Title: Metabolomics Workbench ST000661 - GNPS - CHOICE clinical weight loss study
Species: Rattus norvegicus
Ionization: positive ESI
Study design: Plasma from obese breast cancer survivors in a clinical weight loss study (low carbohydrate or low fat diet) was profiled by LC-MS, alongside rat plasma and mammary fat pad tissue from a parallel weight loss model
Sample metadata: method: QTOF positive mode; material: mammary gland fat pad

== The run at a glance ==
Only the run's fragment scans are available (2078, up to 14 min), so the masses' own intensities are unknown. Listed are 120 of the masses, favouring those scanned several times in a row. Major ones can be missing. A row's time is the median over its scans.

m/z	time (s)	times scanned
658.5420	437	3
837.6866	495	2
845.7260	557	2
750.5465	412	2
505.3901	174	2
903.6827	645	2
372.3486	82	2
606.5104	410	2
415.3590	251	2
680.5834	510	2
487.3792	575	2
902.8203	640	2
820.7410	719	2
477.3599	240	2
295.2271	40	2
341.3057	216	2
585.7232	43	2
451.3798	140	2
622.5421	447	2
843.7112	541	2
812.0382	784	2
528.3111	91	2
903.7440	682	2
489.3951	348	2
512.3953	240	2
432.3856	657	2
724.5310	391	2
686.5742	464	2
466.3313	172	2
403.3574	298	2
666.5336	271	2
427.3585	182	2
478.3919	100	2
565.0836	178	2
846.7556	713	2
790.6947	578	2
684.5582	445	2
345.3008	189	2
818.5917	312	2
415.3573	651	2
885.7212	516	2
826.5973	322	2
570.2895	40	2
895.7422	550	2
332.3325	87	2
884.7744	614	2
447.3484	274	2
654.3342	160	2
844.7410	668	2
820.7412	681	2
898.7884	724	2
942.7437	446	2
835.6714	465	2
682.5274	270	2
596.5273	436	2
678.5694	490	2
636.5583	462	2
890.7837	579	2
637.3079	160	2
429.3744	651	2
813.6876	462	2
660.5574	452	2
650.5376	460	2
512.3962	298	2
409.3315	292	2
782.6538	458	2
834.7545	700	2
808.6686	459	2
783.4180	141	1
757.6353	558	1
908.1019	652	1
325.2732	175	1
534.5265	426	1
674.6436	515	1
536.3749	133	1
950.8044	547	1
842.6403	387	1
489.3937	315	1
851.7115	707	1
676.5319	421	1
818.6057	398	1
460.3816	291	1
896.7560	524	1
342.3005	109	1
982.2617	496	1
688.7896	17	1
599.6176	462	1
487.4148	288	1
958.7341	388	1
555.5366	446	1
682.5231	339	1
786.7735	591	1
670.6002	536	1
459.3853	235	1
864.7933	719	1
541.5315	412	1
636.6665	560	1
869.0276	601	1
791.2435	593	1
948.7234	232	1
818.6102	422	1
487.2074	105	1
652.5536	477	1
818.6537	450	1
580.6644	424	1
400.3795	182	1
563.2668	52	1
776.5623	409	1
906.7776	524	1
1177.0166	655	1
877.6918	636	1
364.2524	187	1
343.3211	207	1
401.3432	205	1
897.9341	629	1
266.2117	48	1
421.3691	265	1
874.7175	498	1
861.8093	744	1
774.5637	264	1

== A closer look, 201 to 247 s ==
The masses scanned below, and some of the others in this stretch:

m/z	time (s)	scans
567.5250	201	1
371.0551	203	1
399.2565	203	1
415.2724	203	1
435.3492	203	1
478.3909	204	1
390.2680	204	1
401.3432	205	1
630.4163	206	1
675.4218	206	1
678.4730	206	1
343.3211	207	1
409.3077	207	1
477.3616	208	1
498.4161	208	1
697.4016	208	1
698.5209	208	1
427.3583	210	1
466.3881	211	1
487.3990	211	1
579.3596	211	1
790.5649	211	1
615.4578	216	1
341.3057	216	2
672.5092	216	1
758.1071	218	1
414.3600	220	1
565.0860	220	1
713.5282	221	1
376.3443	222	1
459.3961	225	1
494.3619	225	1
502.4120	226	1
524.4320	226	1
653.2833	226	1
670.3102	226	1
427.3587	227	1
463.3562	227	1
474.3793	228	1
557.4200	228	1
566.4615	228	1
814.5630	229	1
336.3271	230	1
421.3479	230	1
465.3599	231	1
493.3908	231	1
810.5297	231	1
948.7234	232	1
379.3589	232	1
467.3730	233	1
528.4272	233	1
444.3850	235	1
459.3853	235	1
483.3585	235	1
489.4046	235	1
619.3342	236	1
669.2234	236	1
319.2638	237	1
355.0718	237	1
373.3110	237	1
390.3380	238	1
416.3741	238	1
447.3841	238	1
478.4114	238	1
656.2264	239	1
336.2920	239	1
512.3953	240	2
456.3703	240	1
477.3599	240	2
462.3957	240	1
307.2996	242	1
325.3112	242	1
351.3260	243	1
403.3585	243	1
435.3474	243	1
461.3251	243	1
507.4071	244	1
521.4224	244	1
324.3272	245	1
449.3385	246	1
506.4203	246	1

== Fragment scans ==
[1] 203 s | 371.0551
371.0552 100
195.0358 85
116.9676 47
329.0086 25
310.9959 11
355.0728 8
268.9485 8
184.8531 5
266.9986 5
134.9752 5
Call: Likely metal adduct ion. (p = 0.78)

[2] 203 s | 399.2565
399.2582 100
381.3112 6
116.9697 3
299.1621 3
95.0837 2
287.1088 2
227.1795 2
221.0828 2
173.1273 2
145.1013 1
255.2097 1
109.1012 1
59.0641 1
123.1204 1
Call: By mass alone: 145.1013 C11H13+, 109.1012 C8H13+. No formula scored well. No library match.

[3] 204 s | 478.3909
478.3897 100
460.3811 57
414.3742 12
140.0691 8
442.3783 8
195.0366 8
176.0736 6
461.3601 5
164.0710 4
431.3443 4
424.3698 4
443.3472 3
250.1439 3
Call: Precursor loses H2O to 460.3811, CH2O2 + H2O to 414.3742. Candidate ion formulas, none certain: C29H52NO4+ 0.95. Top candidate: [M+H]+ of C29H51NO4. Assuming C29H52NO4+: assigned product ions: 460.3811 C29H50NO3+, 414.3742 C28H48NO+, 250.1439 C14H20NO3+, 164.0710 C9H10NO2+. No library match.

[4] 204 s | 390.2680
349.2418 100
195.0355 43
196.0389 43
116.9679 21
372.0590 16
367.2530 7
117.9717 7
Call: Candidate ion formulas, none certain: C20H40NO4S+ 0.58. Top candidate: [M+H]+ of C20H39NO4S. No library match.

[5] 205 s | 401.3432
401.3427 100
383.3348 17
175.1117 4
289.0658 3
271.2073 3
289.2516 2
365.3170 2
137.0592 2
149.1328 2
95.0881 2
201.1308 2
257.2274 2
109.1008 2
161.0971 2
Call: C27H45O2+; most likely C27H44O2 as [M+H]+. No structure assigned.

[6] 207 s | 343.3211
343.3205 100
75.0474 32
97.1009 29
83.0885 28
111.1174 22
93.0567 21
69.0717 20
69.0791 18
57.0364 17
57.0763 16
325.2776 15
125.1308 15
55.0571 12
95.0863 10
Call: By mass alone: 111.1174 C8H15+, 97.1009 C7H13+, 95.0863 C7H11+. No formula scored well. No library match.

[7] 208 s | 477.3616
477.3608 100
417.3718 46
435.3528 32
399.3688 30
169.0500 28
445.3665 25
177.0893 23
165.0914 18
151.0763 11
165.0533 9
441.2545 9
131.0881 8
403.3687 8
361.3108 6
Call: No formula scored well. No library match.

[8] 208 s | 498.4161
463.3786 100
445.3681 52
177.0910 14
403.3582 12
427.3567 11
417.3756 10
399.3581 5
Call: C29H56NO5+; most likely C29H52O5 as [M+NH4]+. No structure assigned. (p = 0.98).
Annotated peaks: 463.3786 = C29H51O4+ (loss of H2O + NH3); 445.3681 = C29H49O3+ (loss of 2 H2O + NH3); 427.3567 = C29H47O2+; 417.3756 = C28H49O2+; 403.3582 = C27H47O2+; 177.0910 = C11H13O2+

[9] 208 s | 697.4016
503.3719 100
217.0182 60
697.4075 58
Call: Candidate ion formulas, none certain: C37H63O8P2+ 0.13. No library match.

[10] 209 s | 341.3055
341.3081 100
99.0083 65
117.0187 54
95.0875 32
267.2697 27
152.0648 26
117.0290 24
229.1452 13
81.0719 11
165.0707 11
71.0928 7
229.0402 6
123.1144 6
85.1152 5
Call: Ion formula probably C21H41O3+. Another ion of the same compound would help confirm this.

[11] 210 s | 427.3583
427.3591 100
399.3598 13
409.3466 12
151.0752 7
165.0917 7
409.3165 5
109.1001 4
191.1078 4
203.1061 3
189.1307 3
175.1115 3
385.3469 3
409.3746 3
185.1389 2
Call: Ion formula probably C29H47O2+.

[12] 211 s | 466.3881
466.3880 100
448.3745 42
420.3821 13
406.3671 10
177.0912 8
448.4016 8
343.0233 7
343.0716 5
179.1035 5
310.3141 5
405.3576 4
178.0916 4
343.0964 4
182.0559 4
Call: Precursor loses CH2O2 to 420.3821, C2H4O2 to 406.3671. No formula scored well. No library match.

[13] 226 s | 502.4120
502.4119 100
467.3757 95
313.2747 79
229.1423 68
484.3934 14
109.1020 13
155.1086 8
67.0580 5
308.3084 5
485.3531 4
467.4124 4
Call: Precursor loses H2O + NH3 to 467.3757. By mass alone: 109.1020 C8H13+. No formula scored well. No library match.

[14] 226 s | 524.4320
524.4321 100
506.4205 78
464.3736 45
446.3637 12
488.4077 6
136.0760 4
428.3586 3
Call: Ion formula probably C31H58NO5+. (p = 0.73).
Annotated peaks: 524.4321 = C31H58NO5+ precursor; 506.4205 = C31H56NO4+ (loss of H2O); 464.3736 = C28H50NO4+ (loss of C3H8O); 446.3637 = C28H48NO3+; 136.0760 = C8H10NO+

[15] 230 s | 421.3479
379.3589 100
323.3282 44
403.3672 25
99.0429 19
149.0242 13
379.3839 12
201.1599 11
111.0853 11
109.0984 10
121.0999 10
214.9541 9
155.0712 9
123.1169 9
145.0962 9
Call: Ion formula probably C30H45O+. Another ion of the same compound would help confirm this.

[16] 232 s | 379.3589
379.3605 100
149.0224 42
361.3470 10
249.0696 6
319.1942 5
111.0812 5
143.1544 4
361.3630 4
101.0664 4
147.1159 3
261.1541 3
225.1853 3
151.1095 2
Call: Precursor loses H2O to 361.3470. By mass alone: 143.1544 C8H19N2+, 111.0812 C7H11O+. No formula scored well. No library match.

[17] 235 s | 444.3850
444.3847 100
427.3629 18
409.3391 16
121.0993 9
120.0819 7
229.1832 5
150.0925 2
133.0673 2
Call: Ion formula probably C29H50NO2+. Another ion of the same compound would help confirm this.

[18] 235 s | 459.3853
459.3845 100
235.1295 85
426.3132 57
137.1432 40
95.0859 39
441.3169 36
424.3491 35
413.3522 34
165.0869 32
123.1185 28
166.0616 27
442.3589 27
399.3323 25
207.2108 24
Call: Ion formula probably C30H51O3+.

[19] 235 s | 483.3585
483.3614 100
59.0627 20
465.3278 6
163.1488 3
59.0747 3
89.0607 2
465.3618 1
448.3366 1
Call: By mass alone: 163.1488 C12H19+, 89.0607 C4H9O2+. No formula scored well. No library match.

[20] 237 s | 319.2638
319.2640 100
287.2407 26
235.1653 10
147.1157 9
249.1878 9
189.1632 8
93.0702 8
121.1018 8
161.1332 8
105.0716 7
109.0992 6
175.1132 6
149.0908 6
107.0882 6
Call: Composition C21H35O2+; not identified further.

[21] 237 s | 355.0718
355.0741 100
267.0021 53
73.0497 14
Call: Likely siloxane background ion. This scan alone may not settle the call. (p = 0.93)

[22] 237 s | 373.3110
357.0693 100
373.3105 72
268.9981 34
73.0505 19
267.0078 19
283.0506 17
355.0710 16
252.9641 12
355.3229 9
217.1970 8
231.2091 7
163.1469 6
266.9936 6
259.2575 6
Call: Ion formula probably C23H42NaO2+. Another ion of the same compound would help confirm this. Some main peaks are unassigned, so the spectrum may be mixed.

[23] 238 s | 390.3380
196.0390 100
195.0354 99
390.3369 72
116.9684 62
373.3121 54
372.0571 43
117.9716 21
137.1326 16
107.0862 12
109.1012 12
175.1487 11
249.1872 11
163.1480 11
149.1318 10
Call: Ion formula probably C25H44NO2+.

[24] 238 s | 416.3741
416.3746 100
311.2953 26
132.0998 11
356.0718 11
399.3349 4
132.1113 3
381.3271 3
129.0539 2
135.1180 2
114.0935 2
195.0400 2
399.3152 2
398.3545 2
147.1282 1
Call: Ion formula probably C24H50NO4+.

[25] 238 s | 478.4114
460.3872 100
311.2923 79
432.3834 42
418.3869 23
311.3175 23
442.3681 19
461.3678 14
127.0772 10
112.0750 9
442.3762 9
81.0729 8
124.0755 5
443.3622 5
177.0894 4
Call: Ion formula probably C26H56NO6+.

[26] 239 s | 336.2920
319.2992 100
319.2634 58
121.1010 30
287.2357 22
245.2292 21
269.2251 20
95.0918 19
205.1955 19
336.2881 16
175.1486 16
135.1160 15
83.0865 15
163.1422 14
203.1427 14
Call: Composition C21H38NO2+; not identified further. This scan alone may not settle the call.

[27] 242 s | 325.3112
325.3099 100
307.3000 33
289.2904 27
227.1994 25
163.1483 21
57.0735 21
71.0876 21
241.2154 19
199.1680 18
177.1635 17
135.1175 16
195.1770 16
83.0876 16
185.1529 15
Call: Tentatively the lipid FA 21:1 (C21H40O2, [M+H]+).

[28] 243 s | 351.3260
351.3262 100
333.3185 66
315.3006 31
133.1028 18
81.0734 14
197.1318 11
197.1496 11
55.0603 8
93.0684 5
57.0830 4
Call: Ion formula probably C23H43O2+. This scan alone may not settle the call.

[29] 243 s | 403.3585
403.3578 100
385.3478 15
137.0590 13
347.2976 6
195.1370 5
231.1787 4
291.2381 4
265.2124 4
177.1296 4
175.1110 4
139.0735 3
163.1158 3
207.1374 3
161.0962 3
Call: Composition C27H47O2+; not identified further.

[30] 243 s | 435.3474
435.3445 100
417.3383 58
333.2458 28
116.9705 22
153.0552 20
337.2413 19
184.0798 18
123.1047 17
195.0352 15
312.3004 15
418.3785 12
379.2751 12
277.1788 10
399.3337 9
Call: Precursor loses H2O to 417.3383. By mass alone: 153.0552 C8H9O3+. No formula scored well. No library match.

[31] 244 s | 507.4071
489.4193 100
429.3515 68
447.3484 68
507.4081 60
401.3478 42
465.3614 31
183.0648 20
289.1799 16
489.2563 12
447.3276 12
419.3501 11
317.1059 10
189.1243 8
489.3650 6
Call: Ion formula probably C31H55O5+. This scan alone may not settle the call.

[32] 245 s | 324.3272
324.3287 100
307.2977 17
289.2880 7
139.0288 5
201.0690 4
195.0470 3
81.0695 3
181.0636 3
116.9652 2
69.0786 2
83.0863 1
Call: Composition C21H42NO+; not identified further. Another ion of the same compound would help confirm this.

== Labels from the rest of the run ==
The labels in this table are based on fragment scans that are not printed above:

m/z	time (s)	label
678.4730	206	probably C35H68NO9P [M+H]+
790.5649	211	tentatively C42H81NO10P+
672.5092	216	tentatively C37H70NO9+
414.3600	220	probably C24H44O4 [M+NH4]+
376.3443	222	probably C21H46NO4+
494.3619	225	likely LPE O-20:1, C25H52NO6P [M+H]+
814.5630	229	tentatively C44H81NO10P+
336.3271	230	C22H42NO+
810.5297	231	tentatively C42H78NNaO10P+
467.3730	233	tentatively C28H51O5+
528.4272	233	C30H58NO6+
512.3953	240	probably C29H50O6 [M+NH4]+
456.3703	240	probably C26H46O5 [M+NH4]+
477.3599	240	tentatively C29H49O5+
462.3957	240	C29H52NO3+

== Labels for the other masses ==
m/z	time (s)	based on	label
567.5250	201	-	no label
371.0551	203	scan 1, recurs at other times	probably a metal adduct ion (perhaps background, or a peak's tail)
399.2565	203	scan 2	no label
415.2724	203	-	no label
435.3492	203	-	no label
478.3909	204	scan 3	no label
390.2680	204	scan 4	no label
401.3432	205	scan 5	probably C27H44O2 [M+H]+
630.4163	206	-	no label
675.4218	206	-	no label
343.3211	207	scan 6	no label
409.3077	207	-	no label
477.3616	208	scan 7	no label
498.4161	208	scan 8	probably C29H52O5 [M+NH4]+
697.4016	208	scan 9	no label
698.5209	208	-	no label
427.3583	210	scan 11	tentatively C29H47O2+
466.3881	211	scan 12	no label
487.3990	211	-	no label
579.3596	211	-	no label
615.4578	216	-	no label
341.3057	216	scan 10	tentatively C21H41O3+
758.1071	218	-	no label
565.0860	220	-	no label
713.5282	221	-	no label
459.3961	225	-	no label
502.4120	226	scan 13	no label
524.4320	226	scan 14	tentatively C31H58NO5+
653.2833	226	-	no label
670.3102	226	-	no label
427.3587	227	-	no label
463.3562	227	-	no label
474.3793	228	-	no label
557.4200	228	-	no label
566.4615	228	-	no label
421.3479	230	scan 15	tentatively C30H45O+
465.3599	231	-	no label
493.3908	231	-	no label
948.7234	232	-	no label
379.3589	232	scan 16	no label
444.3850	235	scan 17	tentatively C29H50NO2+
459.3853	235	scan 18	tentatively C30H51O3+
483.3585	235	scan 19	no label
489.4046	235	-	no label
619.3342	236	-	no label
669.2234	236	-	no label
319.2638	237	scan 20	probably C21H35O2+
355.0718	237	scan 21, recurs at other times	probably a siloxane background ion (perhaps background, or a peak's tail)
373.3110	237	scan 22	tentatively C23H42NaO2+ (the spectrum may be mixed)
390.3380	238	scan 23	tentatively C25H44NO2+
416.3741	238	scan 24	tentatively C24H50NO4+
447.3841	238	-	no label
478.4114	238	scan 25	tentatively C26H56NO6+
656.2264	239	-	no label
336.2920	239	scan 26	probably C21H38NO2+
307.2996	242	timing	probably [M+H-H2O]+ of the molecule that gives 325.3112 (tentatively FA 21:1)
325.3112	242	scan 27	tentatively FA 21:1, C21H40O2 [M+H]+
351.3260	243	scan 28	tentatively C23H43O2+
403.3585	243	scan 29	probably C27H47O2+
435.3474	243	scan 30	no label
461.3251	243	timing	probably [M+Na]+ of the molecule that gives 456.3703 (C26H46O5)
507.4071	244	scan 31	tentatively C31H55O5+
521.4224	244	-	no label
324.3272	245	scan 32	probably C21H42NO+
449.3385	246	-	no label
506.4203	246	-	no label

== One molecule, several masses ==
- At 240 s, 2 masses probably come from one molecule, C26H46O5: 456.3703 [M+NH4]+ and 461.3251 [M+Na]+.
- At 242 s, 2 masses probably come from one molecule, tentatively FA 21:1 (C21H40O2): 325.3112 [M+H]+ and 307.2996 [M+H-H2O]+.